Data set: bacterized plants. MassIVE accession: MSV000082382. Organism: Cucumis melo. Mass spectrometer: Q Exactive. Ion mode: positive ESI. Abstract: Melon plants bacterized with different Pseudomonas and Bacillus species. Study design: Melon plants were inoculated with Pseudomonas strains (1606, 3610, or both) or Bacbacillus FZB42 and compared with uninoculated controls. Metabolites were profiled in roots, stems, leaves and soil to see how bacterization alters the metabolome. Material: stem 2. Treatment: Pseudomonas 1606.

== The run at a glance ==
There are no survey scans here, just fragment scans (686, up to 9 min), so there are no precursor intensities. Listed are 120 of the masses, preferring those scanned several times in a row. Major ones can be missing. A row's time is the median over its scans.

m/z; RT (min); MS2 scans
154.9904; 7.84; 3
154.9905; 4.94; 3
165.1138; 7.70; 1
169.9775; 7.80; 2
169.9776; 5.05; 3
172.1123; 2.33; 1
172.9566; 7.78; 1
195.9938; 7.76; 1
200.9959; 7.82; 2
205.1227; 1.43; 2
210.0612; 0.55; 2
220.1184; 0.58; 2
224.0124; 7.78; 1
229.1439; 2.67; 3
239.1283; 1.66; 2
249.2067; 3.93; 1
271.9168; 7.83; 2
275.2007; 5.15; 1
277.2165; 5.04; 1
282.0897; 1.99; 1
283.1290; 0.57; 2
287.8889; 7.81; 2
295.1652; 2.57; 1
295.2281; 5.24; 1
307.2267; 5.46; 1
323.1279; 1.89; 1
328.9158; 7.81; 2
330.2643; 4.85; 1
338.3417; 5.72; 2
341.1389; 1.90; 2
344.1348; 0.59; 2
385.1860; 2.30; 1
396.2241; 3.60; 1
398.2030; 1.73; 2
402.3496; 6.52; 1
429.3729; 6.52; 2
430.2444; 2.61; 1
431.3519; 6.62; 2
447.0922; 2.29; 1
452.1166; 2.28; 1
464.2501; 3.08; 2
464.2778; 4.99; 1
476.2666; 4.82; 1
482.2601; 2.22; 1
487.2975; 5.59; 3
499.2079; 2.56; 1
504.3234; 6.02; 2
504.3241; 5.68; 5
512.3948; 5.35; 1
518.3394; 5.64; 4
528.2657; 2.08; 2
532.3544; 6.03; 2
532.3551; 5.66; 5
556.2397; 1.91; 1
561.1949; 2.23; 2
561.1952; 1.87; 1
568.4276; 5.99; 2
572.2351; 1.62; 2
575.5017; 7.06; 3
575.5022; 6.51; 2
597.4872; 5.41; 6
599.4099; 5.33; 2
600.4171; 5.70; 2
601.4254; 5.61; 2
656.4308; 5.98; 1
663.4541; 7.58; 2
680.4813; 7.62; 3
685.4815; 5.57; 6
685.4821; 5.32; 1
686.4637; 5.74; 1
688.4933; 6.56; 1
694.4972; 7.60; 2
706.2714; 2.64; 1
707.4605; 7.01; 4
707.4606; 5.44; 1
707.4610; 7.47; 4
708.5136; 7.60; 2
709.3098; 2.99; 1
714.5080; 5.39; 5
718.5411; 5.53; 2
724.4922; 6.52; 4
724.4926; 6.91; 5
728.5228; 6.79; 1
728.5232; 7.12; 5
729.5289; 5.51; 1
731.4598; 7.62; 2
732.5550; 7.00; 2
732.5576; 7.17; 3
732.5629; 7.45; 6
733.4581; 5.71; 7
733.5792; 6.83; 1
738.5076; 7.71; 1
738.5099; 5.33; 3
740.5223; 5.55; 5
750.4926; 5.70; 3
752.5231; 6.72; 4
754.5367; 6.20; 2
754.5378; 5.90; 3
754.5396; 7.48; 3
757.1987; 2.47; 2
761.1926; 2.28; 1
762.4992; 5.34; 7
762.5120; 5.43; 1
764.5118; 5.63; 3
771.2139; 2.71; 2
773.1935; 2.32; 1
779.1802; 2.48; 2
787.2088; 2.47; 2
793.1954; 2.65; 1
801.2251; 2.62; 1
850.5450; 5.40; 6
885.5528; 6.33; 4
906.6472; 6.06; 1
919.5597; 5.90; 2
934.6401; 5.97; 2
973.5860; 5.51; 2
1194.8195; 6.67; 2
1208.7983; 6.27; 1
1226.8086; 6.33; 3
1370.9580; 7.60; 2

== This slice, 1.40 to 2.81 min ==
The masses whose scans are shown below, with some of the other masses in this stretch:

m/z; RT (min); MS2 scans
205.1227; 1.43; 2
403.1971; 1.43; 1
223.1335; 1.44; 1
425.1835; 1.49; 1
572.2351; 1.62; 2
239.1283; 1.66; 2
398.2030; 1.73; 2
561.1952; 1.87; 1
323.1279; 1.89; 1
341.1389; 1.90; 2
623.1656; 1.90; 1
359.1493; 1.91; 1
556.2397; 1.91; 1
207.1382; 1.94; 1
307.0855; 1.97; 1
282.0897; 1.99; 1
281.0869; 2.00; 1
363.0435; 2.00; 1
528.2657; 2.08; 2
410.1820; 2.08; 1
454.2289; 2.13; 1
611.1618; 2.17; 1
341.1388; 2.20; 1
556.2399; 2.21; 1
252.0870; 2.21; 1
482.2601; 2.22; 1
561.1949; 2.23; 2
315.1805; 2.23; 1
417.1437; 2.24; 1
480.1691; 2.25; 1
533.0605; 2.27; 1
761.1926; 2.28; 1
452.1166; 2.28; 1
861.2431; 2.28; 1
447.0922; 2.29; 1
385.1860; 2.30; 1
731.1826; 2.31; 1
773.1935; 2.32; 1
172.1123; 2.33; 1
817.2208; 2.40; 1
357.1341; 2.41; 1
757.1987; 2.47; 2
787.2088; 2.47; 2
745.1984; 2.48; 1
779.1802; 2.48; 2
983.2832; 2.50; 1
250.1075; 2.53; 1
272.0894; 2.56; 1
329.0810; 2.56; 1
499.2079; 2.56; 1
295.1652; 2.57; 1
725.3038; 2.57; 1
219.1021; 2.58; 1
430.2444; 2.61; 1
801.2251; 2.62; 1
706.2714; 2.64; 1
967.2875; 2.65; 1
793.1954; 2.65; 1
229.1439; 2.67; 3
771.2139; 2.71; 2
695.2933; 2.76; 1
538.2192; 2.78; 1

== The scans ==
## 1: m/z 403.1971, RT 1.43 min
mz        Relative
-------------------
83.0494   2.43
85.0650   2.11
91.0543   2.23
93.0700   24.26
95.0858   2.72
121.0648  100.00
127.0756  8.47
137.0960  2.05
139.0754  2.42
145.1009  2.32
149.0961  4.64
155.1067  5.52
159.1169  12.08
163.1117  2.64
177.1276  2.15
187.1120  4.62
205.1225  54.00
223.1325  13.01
C19H31O9+; most likely C19H30O9 as [M+H]+. No structure assigned. (p = 0.84).
Peak assignments: 93.0700: C7H9+; 121.0648: C8H9O+; 127.0756: C7H11O2+; 149.0961: C10H13O+; 155.1067: C9H15O2+; 159.1169: C12H15+; 187.1120: C13H15O+; 205.1225: C13H17O2+; 223.1325: C13H19O3+

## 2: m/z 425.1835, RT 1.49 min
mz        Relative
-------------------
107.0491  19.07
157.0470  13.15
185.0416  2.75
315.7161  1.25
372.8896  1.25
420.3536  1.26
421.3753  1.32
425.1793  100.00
Tentative formulas, best first: C16H36NaO7P2+, score 0.78. Top candidate: [M+Na]+ of C16H36O7P2. Assuming C16H36NaO7P2+: assigned product ions: 157.0470 C5H10NaO4+, 107.0491 C7H7O+.

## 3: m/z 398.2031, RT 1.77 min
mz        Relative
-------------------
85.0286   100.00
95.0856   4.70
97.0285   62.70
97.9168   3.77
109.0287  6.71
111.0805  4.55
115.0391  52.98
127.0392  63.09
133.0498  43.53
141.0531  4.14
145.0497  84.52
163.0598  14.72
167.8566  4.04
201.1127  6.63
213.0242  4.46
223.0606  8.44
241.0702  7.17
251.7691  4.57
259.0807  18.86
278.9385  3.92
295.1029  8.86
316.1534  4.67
Tentatively C=C(C)CCOC1OC(COC2OCC(O)C(O)C2O)C(O)C(O)C1O or a related isomer (C16H28O10, [M+NH4]+). (p = 0.52).
Peak assignments: 85.0286: C4H5O2+; 95.0856: C7H11+; 97.0285: C5H5O2+; 109.0287: C6H5O2+; 111.0805: C7H11O+; 115.0391: C5H7O3+; 127.0392: C6H7O3+; 133.0498: C5H9O4+; 145.0497: C6H9O4+; 163.0598: C6H11O5+; 201.1127: C10H17O4+; 213.0242: C5H9O9+; 295.1029: C11H19O9+
Chance of each structure for C16H28O10 [M+NH4]+: C=C(C)CCOC1OC(COC2OCC(O)C(O)C2O)C(O)C(O)C1O 0.08; C=C(C)CCOC1OC(COC2OC(CO)C(O)C2O)C(O)C(O)C1O 0.05; CCC=CCOC1OC(COC2OCC(O)C(O)C2O)C(O)C(O)C1O 0.05; none of these 0.82

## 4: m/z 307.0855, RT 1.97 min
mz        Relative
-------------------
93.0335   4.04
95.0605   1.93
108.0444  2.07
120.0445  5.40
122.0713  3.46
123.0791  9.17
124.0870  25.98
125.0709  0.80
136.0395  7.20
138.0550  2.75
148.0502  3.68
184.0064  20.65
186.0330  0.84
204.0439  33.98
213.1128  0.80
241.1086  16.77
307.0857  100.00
Likely Cc1cc(C)nc(NS(=O)(=O)c2ccc(NC=O)cc2)n1 (C13H14N4O3S, [M+H]+). (p = 0.73). Likely class: Benzene and substituted derivatives.
Peak assignments: 93.0335: C6H5O+; 95.0605: C5H7N2+; 108.0444: C6H6NO+; 120.0445: C7H6NO+ (*c1ccc(NC=O)cc1); 122.0713: C6H8N3+ (*Nc1nc(C)cc(C)n1); 123.0791: C6H9N3+•; 124.0870: C6H10N3+ (*Nc1nc(C)cc(C)n1); 136.0395: C7H6NO2+; 138.0550: C7H8NO2+; 148.0502: C7H6N3O+; 184.0064: C7H6NO3S+ (*S(=O)(=O)c1ccc(NC=O)cc1); 204.0439: C6H10N3O3S+; 241.1086: C13H13N4O+ (loss of H2O2S); 307.0857: C13H15N4O3S+ (precursor)
Chance of each structure for C13H14N4O3S [M+H]+: Cc1cc(C)nc(NS(=O)(=O)c2ccc(NC=O)cc2)n1 0.73; none of these 0.27

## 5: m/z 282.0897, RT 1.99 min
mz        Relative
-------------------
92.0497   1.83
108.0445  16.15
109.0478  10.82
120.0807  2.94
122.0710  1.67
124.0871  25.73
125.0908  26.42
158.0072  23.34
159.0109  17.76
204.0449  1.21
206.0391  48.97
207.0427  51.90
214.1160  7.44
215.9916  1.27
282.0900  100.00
Low-mass fragments fit 124.0871 C6H10N3+, 120.0807 C8H10N+, 108.0445 C6H6NO+.

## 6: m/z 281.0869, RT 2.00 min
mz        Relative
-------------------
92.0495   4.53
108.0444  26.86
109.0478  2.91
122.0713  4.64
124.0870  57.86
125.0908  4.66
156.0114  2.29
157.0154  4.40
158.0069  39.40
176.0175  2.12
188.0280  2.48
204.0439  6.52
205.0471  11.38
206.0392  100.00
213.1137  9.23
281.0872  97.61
Low-mass fragments fit 124.0870 C6H10N3+, 108.0444 C6H6NO+.

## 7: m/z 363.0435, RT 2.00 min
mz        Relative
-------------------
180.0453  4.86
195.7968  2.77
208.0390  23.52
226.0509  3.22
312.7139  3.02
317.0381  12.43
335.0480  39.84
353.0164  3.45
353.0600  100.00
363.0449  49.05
Losses from the precursor: CO to 335.0480, CH2O2 to 317.0381.

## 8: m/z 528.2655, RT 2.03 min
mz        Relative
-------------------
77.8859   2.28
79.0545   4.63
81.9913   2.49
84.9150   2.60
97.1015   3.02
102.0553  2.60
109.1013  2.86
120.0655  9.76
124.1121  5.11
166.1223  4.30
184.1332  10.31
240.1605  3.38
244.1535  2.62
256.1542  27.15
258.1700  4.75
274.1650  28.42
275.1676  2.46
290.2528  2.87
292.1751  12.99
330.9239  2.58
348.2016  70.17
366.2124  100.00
C22H42NO13+; most likely C22H41NO13 as [M+H]+. No structure assigned. (p = 0.85).
Peak assignments: 79.0545: C6H7+; 120.0655: C4H10NO3+; 124.1121: C8H14N+; 166.1223: C10H16NO+; 184.1332: C10H18NO2+; 256.1542: C13H22NO4+; 258.1700: C13H24NO4+; 274.1650: C13H24NO5+; 292.1751: C13H26NO6+; 348.2016: C16H30NO7+; 366.2124: C16H32NO8+

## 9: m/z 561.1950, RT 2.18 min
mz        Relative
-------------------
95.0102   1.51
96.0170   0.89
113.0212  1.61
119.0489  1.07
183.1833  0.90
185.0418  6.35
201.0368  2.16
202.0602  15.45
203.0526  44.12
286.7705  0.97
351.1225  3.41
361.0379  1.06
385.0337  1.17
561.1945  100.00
Tentatively COc1cc(C(OC2OC(CO)C(O)C(O)C2O)C(CO)Oc2ccc(C=CCO)cc2OC)ccc1O or a related isomer (C26H34O12, [M+Na]+). (p = 0.53).
Peak assignments: 185.0418: C6H10NaO5+; 201.0368: C6H10NaO6+; 202.0602: C10H11NaO3+•; 203.0526: C6H12NaO6+; 561.1945: C26H34NaO12+ (precursor)
Chance of each structure for C26H34O12 [M+Na]+: COc1cc(C(OC2OC(CO)C(O)C(O)C2O)C(CO)Oc2ccc(C=CCO)cc2OC)ccc1O 0.23; COc1ccc(C(OC2OC(CO)C(O)C(O)C2O)C(CO)Oc2ccc(C=CCO)cc2OC)cc1O 0.10; Citrusin A, COc1cc(C=CCO)ccc1OC(CO)C(O)c1ccc(OC2OC(CO)C(O)C(O)C2O)c(OC)c1 0.06; COc1cc(C(O)C(COC2OC(CO)C(O)C(O)C2O)Oc2ccc(C=CCO)cc2OC)ccc1O 0.05; none of these 0.56

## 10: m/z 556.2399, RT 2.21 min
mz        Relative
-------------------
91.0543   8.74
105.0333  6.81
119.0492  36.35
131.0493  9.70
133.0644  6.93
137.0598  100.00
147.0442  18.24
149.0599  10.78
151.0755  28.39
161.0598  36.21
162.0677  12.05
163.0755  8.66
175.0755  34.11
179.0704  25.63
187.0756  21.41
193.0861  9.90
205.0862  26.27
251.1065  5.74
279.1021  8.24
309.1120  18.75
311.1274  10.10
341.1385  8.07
Elutes with scan 9, and together they fit one molecule, C26H34O12, as [M+Na]+ there and [M+NH4]+ here. Tentatively COc1cc(C(OC2OC(CO)C(O)C(O)C2O)C(CO)Oc2ccc(C=CCO)cc2OC)ccc1O or a related isomer (C26H34O12, [M+NH4]+). (p = 0.53).
Peak assignments: 91.0543: C7H7+; 105.0333: C7H5O+; 119.0492: C8H7O+; 131.0493: C9H7O+; 133.0644: C9H9O+; 137.0598: C8H9O2+; 147.0442: C9H7O2+; 149.0599: C9H9O2+; 151.0755: C9H11O2+; 161.0598: C10H9O2+; 162.0677: C10H10O2+•; 163.0755: C10H11O2+; 175.0755: C11H11O2+; 179.0704: C10H11O3+; 187.0756: C12H11O2+; 193.0861: C11H13O3+; 205.0862: C12H13O3+; 251.1065: C17H15O2+; 279.1021: C18H15O3+

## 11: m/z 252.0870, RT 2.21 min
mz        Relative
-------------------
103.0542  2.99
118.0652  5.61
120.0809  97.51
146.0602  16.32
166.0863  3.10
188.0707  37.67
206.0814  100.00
Likely n-carboxyacetyl-d-phenylalanine, O=C(O)CC(=O)NC(Cc1ccccc1)C(=O)O (C12H13NO5, [M+H]+). (p = 0.75). Likely class: Carboxylic acids and derivatives.
Peak assignments: 118.0652: C8H8N+; 120.0809: C8H10N+ phenylalanine immonium; 146.0602: C9H8NO+; 188.0707: C11H10NO2+ (loss of CH2O2 + H2O); 206.0814: C11H12NO3+ (loss of CH2O2)
Chance of each structure for C12H13NO5 [M+H]+: n-carboxyacetyl-d-phenylalanine, O=C(O)CC(=O)NC(Cc1ccccc1)C(=O)O 0.75; none of these 0.25

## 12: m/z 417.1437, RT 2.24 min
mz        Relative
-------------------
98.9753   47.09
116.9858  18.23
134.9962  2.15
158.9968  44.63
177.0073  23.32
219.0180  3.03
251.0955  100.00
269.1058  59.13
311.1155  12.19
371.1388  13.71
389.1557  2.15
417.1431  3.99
Reads as metal adduct ion. (p = 0.65)

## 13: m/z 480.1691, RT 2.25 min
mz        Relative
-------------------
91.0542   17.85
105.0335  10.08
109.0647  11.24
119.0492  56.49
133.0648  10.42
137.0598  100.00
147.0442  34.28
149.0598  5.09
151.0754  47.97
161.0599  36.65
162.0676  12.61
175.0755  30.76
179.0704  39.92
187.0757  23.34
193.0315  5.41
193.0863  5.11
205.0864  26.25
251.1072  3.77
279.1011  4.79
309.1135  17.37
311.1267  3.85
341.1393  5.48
Best ion formula, uncertain: C23H30NO8S+. (p = 0.79).
Peak assignments: 91.0542: C7H7+; 105.0335: C7H5O+; 109.0647: C7H9O+; 119.0492: C8H7O+; 133.0648: C9H9O+; 137.0598: C8H9O2+; 147.0442: C9H7O2+; 149.0598: C9H9O2+; 151.0754: C9H11O2+; 161.0599: C10H9O2+; 162.0676: C10H10O2+•; 175.0755: C11H11O2+; 179.0704: C10H11O3+; 187.0757: C12H11O2+; 193.0315: C10H9O2S+; 193.0863: C11H13O3+; 205.0864: C12H13O3+; 279.1011: C18H15O3+; 309.1135: C19H17O4+; 341.1393: C20H21O5+

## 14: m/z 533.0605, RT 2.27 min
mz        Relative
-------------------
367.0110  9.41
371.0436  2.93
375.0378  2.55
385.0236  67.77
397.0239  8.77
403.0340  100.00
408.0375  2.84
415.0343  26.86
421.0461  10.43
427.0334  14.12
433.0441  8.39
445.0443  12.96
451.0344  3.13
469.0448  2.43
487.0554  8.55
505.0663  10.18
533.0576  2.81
Losses from the precursor: CO to 505.0663. Tentative formulas, best first: C14H22NaO20+, score 0.19.

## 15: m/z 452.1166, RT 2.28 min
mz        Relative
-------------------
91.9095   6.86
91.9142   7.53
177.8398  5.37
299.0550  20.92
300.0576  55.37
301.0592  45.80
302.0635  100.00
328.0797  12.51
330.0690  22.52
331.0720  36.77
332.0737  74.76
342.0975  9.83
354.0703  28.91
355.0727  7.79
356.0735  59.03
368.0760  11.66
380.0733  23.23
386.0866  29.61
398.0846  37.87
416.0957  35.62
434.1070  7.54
Losses from the precursor: 2 H2O to 416.0957, 3 H2O to 398.0846.

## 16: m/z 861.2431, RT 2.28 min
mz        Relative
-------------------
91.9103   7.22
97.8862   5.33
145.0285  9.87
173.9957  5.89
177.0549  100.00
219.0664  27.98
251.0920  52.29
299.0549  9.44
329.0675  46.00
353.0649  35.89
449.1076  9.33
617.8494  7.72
C40H45O21+; most likely C40H44O21 as [M+H]+. No structure assigned. (p = 0.85). Likely class: Flavonoids.
Peak assignments: 145.0285: C9H5O2+; 177.0549: C10H9O3+; 251.0920: C13H15O5+; 299.0549: C16H11O6+; 353.0649: C19H13O7+; 449.1076: C21H21O11+

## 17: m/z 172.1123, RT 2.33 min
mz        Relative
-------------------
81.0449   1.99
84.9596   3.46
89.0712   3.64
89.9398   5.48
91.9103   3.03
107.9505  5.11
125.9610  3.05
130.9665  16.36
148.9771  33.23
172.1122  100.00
Reads as inorganic or metal-containing ion. (p = 0.80)

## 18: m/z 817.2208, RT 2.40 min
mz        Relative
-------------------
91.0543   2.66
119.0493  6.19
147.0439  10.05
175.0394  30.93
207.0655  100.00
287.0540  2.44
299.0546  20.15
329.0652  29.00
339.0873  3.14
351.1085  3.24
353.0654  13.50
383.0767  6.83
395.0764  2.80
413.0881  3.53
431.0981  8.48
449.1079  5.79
Tentatively 7-O-(6-sinapoylglucosyl)isoorientin, COc1cc(C=CC(=O)OCC2OC(Oc3cc4oc(-c5ccc(O)c(O)c5)cc(=O)c4c(O)c3C3OC(CO)C(O)C(O)C3O)C(O)C(O)C2O)cc(OC)c1O or a related isomer (C38H40O20, [M+H]+). (p = 0.53).
Peak assignments: 119.0493: C8H7O+; 147.0439: C9H7O2+; 175.0394: C10H7O3+; 207.0655: C11H11O4+; 299.0546: C16H11O6+; 329.0652: C17H13O7+; 353.0654: C19H13O7+; 383.0767: C20H15O8+; 431.0981: C21H19O10+; 449.1079: C21H21O11+
Chance of each structure for C38H40O20 [M+H]+: 7-O-(6-sinapoylglucosyl)isoorientin, COc1cc(C=CC(=O)OCC2OC(Oc3cc4oc(-c5ccc(O)c(O)c5)cc(=O)c4c(O)c3C3OC(CO)C(O)C(O)C3O)C(O)C(O)C2O)cc(OC)c1O 0.27; none of these 0.73

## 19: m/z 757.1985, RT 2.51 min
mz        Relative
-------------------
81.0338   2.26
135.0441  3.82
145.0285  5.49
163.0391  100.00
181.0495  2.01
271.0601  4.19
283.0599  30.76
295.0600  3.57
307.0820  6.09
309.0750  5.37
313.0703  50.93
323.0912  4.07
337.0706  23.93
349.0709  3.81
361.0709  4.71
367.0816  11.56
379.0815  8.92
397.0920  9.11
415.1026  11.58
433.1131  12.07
Tentatively O=C(C=Cc1ccc(O)c(O)c1)OCC1OC(OC2C(c3c(O)cc4oc(-c5ccc(O)cc5)cc(=O)c4c3O)OC(CO)C(O)C2O)C(O)C(O)C1O or a related isomer (C36H36O18, [M+H]+). (p = 0.53). Likely class: Flavonoids.
Peak assignments: 145.0285: C9H5O2+; 163.0391: C9H7O3+; 271.0601: C15H11O5+; 283.0599: C16H11O5+; 307.0820: C15H15O7+; 309.0750: C18H13O5+; 313.0703: C17H13O6+; 323.0912: C19H15O5+; 337.0706: C19H13O6+; 361.0709: C21H13O6+; 367.0816: C20H15O7+; 379.0815: C21H15O7+; 397.0920: C21H17O8+; 415.1026: C21H19O9+; 433.1131: C21H21O10+
Chance of each structure for C36H36O18 [M+H]+: O=C(C=Cc1ccc(O)c(O)c1)OCC1OC(OC2C(c3c(O)cc4oc(-c5ccc(O)cc5)cc(=O)c4c3O)OC(CO)C(O)C2O)C(O)C(O)C1O 0.23; Isovitexin 7-O-(6'''-caffeoyl)-glucopyranoside, O=C(C=Cc1ccc(O)c(O)c1)OCC1OC(Oc2cc3oc(-c4ccc(O)cc4)cc(=O)c3c(O)c2C2OC(CO)C(O)C(O)C2O)C(O)C(O)C1O 0.08; none of these 0.69

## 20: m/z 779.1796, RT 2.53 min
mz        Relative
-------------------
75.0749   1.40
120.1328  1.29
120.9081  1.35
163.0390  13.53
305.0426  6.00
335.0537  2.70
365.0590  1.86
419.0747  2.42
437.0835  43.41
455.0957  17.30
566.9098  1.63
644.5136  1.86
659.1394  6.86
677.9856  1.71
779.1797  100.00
Elutes with scan 19, and together they fit one molecule, C36H36O18, as [M+H]+ there and [M+Na]+ here. Going by this scan only: Tentatively Isovitexin 7-O-(6'''-caffeoyl)-glucopyranoside, O=C(C=Cc1ccc(O)c(O)c1)OCC1OC(Oc2cc3oc(-c4ccc(O)cc4)cc(=O)c3c(O)c2C2OC(CO)C(O)C(O)C2O)C(O)C(O)C1O or a related isomer (C36H36O18, [M+Na]+). (p = 0.53). Likely class: Flavonoids.
Peak assignments: 163.0390: C9H7O3+; 305.0426: C16H10NaO5+; 335.0537: C17H12NaO6+; 419.0747: C21H16NaO8+; 437.0835: C21H18NaO9+; 779.1797: C36H36NaO18+ (precursor)
Chance of each structure for C36H36O18 [M+Na]+: Isovitexin 7-O-(6'''-caffeoyl)-glucopyranoside, O=C(C=Cc1ccc(O)c(O)c1)OCC1OC(Oc2cc3oc(-c4ccc(O)cc4)cc(=O)c3c(O)c2C2OC(CO)C(O)C(O)C2O)C(O)C(O)C1O 0.13; O=C(C=Cc1ccc(O)c(O)c1)OCC1OC(OC2C(c3c(O)cc4oc(-c5ccc(O)cc5)cc(=O)c4c3O)OC(CO)C(O)C2O)C(O)C(O)C1O 0.06; none of these 0.81

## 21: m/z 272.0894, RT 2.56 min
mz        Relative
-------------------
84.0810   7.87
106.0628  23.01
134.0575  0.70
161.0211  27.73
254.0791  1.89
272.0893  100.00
C13H15NNaO4+; most likely C13H15NO4 as [M+Na]+. No structure assigned. (p = 0.78).
Peak assignments: 84.0810: C5H10N+; 106.0628: C5H9NNa+; 161.0211: C7H6NaO3+; 254.0791: C13H13NNaO3+ (loss of H2O); 272.0893: C13H15NNaO4+ (precursor)
Chance of each structure for C13H15NO4 [M+Na]+: 1-(3-hydroxybenzoyl)piperidine-2-carboxylic acid, O=C(O)C1CCCCN1C(=O)c1cccc(O)c1 0.17; none of these 0.83

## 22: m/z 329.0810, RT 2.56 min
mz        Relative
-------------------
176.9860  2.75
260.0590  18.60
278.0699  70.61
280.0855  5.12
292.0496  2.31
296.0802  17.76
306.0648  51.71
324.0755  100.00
Reads as metal adduct ion. (p = 0.52)

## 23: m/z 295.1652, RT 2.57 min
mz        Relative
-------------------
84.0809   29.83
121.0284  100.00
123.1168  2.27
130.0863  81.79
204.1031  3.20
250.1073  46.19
Losses from the precursor: C2H7N to 250.1073. Tentative formulas, best first: C15H23N2O4+, score 0.89. Top candidate: [M+H]+ of C15H22N2O4. Assuming C15H23N2O4+: fragment formulas: 250.1073 C13H16NO4+, 130.0863 C6H12NO2+, 121.0284 C7H5O2+, 84.0809 C5H10N+.

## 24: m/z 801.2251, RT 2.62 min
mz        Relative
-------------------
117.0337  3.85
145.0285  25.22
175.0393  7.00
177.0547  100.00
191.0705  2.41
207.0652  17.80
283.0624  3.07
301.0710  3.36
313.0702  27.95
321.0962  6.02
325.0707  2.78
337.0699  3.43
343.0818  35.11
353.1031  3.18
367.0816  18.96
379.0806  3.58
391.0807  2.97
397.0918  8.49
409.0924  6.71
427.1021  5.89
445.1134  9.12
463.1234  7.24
Tentatively 6'''-O-Sinapoylsaponarin, COc1cc(C=CC(=O)OCC2OC(Oc3cc4oc(-c5ccc(O)cc5)cc(=O)c4c(O)c3C3OC(CO)C(O)C(O)C3O)C(O)C(O)C2O)cc(OC)c1O or a related isomer (C38H40O19, [M+H]+). (p = 0.52).
Peak assignments: 145.0285: C9H5O2+; 175.0393: C10H7O3+; 177.0547: C10H9O3+; 207.0652: C11H11O4+; 313.0702: C17H13O6+; 321.0962: C16H17O7+; 343.0818: C18H15O7+; 367.0816: C20H15O7+; 397.0918: C21H17O8+; 409.0924: C22H17O8+; 427.1021: C22H19O9+; 445.1134: C22H21O10+; 463.1234: C22H23O11+
Chance of each structure for C38H40O19 [M+H]+: 6'''-O-Sinapoylsaponarin, COc1cc(C=CC(=O)OCC2OC(Oc3cc4oc(-c5ccc(O)cc5)cc(=O)c4c(O)c3C3OC(CO)C(O)C(O)C3O)C(O)C(O)C2O)cc(OC)c1O 0.14; 2''-O-(6-sinapoylglucosyl)isovitexin, COc1cc(C=CC(=O)OCC2OC(OC3C(c4c(O)cc5oc(-c6ccc(O)cc6)cc(=O)c5c4O)OC(CO)C(O)C3O)C(O)C(O)C2O)cc(OC)c1O 0.09; none of these 0.77

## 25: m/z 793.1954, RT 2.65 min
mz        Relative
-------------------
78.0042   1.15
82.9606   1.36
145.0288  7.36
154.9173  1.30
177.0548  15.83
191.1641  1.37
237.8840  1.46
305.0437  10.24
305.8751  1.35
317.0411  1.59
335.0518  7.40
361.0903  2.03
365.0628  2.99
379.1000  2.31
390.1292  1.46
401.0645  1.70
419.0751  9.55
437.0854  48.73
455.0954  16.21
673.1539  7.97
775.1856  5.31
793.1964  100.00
C37H38NaO18+; most likely C37H38O18 as [M+Na]+. No structure assigned. (p = 0.99). Likely class: Flavonoids.
Peak assignments: 145.0288: C9H5O2+; 177.0548: C10H9O3+; 335.0518: C17H12NaO6+; 361.0903: C16H18NaO8+; 365.0628: C18H14NaO7+; 379.1000: C16H20NaO9+; 455.0954: C21H20NaO10+; 775.1856: C37H36NaO17+ (loss of H2O); 793.1964: C37H38NaO18+ (precursor)
Chance of each structure for C37H38O18 [M+Na]+: 2''-O-(6-feruloylglucosyl)isovitexin, COc1cc(C=CC(=O)OCC2OC(OC3C(c4c(O)cc5oc(-c6ccc(O)cc6)cc(=O)c5c4O)OC(CO)C(O)C3O)C(O)C(O)C2O)ccc1O 0.27; 6'''-Feruloylsaponarin, COc1cc(C=CC(=O)OCC2OC(Oc3cc4oc(-c5ccc(O)cc5)cc(=O)c4c(O)c3C3OC(CO)C(O)C(O)C3O)C(O)C(O)C2O)ccc1O 0.12; none of these 0.61

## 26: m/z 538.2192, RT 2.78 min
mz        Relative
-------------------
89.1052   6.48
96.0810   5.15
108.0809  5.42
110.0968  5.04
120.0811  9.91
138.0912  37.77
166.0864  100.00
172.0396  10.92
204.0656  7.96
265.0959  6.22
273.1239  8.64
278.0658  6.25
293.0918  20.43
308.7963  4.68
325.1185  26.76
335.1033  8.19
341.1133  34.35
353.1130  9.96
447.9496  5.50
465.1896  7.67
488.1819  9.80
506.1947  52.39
C28H32N3O8+; most likely C28H31N3O8 as [M+H]+. No structure assigned. (p = 0.81).
Peak assignments: 96.0810: C6H10N+; 108.0809: C7H10N+; 110.0968: C7H12N+; 120.0811: C8H10N+; 138.0912: C8H12NO+; 166.0864: C9H12NO2+; 172.0396: C10H6NO2+; 204.0656: C11H10NO3+; 273.1239: C15H17N2O3+; 278.0658: C13H12NO6+; 293.0918: C17H13N2O3+; 325.1185: C18H17N2O4+; 335.1033: C19H15N2O4+; 341.1133: C18H17N2O5+; 353.1130: C19H17N2O5+; 488.1819: C27H26N3O6+; 506.1947: C27H28N3O7+ (loss of CH4O)

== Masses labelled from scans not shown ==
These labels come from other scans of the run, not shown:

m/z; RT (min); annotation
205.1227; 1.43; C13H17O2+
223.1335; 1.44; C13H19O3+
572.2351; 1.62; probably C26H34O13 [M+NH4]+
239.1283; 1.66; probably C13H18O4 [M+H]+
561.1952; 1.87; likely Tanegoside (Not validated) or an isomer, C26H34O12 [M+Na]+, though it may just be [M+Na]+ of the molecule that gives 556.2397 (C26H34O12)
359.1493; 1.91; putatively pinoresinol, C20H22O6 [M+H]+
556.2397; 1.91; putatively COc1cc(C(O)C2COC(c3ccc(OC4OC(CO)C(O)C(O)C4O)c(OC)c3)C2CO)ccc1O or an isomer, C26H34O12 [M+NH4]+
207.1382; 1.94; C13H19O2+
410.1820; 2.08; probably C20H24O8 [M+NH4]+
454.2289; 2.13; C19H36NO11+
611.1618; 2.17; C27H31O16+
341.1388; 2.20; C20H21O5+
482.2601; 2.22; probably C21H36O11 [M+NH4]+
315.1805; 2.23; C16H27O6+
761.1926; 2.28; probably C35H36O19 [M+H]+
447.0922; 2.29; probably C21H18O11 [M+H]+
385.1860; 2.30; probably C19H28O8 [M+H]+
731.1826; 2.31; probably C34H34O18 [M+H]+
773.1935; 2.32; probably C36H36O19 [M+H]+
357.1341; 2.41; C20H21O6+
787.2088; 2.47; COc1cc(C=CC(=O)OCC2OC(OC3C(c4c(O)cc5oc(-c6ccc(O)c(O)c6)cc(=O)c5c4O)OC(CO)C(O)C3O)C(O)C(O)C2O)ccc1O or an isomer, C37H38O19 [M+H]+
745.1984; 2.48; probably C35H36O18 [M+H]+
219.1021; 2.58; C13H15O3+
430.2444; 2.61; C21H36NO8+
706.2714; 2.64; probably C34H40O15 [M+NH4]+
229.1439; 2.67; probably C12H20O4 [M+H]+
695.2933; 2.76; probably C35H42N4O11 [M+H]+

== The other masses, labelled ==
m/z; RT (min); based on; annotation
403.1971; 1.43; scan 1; probably C19H30O9 [M+H]+
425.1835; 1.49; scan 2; unknown
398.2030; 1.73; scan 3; tentatively C=C(C)CCOC1OC(COC2OCC(O)C(O)C2O)C(O)C(O)C1O or an isomer, C16H28O10 [M+NH4]+
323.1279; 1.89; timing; probably [M+H-2H2O]+ of the molecule that gives 359.1493 (putatively pinoresinol)
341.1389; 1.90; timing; probably [M+H-H2O]+ of the molecule that gives 359.1493 (putatively pinoresinol)
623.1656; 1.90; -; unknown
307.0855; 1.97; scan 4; likely Cc1cc(C)nc(NS(=O)(=O)c2ccc(NC=O)cc2)n1, C13H14N4O3S [M+H]+
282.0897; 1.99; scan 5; unknown
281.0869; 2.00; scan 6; unknown
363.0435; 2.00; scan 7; unknown
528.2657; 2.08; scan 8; probably C22H41NO13 [M+H]+
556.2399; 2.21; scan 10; tentatively COc1cc(C(OC2OC(CO)C(O)C(O)C2O)C(CO)Oc2ccc(C=CCO)cc2OC)ccc1O or an isomer, C26H34O12 [M+NH4]+
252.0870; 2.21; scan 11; likely n-carboxyacetyl-d-phenylalanine, C12H13NO5 [M+H]+
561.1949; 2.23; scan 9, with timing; probably [M+Na]+ of the molecule that gives 556.2399 (C26H34O12)
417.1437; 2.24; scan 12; probably a metal adduct ion
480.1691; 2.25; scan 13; tentatively C23H30NO8S+
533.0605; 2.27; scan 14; unknown
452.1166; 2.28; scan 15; unknown
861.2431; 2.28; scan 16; probably C40H44O21 [M+H]+
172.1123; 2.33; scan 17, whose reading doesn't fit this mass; unknown
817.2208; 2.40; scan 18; tentatively 7-O-(6-sinapoylglucosyl)isoorientin or an isomer, C38H40O20 [M+H]+
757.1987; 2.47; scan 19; tentatively O=C(C=Cc1ccc(O)c(O)c1)OCC1OC(OC2C(c3c(O)cc4oc(-c5ccc(O)cc5)cc(=O)c4c3O)OC(CO)C(O)C2O)C(O)C(O)C1O or an isomer, C36H36O18 [M+H]+
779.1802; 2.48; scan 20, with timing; tentatively Isovitexin 7-O-(6'''-caffeoyl)-glucopyranoside or an isomer, C36H36O18 [M+Na]+, though it may just be [M+Na]+ of the molecule that gives 757.1987 (C36H36O18)
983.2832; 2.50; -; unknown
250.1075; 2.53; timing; probably [M+H]+ of the molecule that gives 272.0894 (C13H15NO4)
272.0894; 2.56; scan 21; probably C13H15NO4 [M+Na]+
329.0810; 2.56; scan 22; probably a metal adduct ion
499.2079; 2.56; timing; probably [2M+H]+ of the molecule that gives 272.0894 (C13H15NO4)
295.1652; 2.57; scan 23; unknown
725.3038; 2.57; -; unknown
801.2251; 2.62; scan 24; tentatively 6'''-O-Sinapoylsaponarin or an isomer, C38H40O19 [M+H]+
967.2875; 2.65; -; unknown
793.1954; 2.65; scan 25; probably C37H38O18 [M+Na]+
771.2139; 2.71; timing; probably [M+H]+ of the molecule that gives 793.1954 (C37H38O18)
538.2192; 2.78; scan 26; probably C28H31N3O8 [M+H]+

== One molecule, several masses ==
- At 1.91 min, 3 masses probably come from one molecule, putatively pinoresinol (C20H22O6): 359.1493 [M+H]+, 341.1389 [M+H-H2O]+ and 323.1279 [M+H-2H2O]+.
- At 2.21 min, 2 masses probably come from one molecule, tentatively COc1cc(C(OC2OC(CO)C(O)C(O)C2O)C(CO)Oc2ccc(C=CCO)cc2OC)ccc1O or an isomer (C26H34O12): 556.2399 [M+NH4]+ and 561.1949 [M+Na]+.
- At 2.56 min, 3 masses probably come from one molecule, C13H15NO4: 272.0894 [M+Na]+, 250.1075 [M+H]+ and 499.2079 [2M+H]+.
- At 2.65 min, 2 masses probably come from one molecule, C37H38O18: 793.1954 [M+Na]+ and 771.2139 [M+H]+.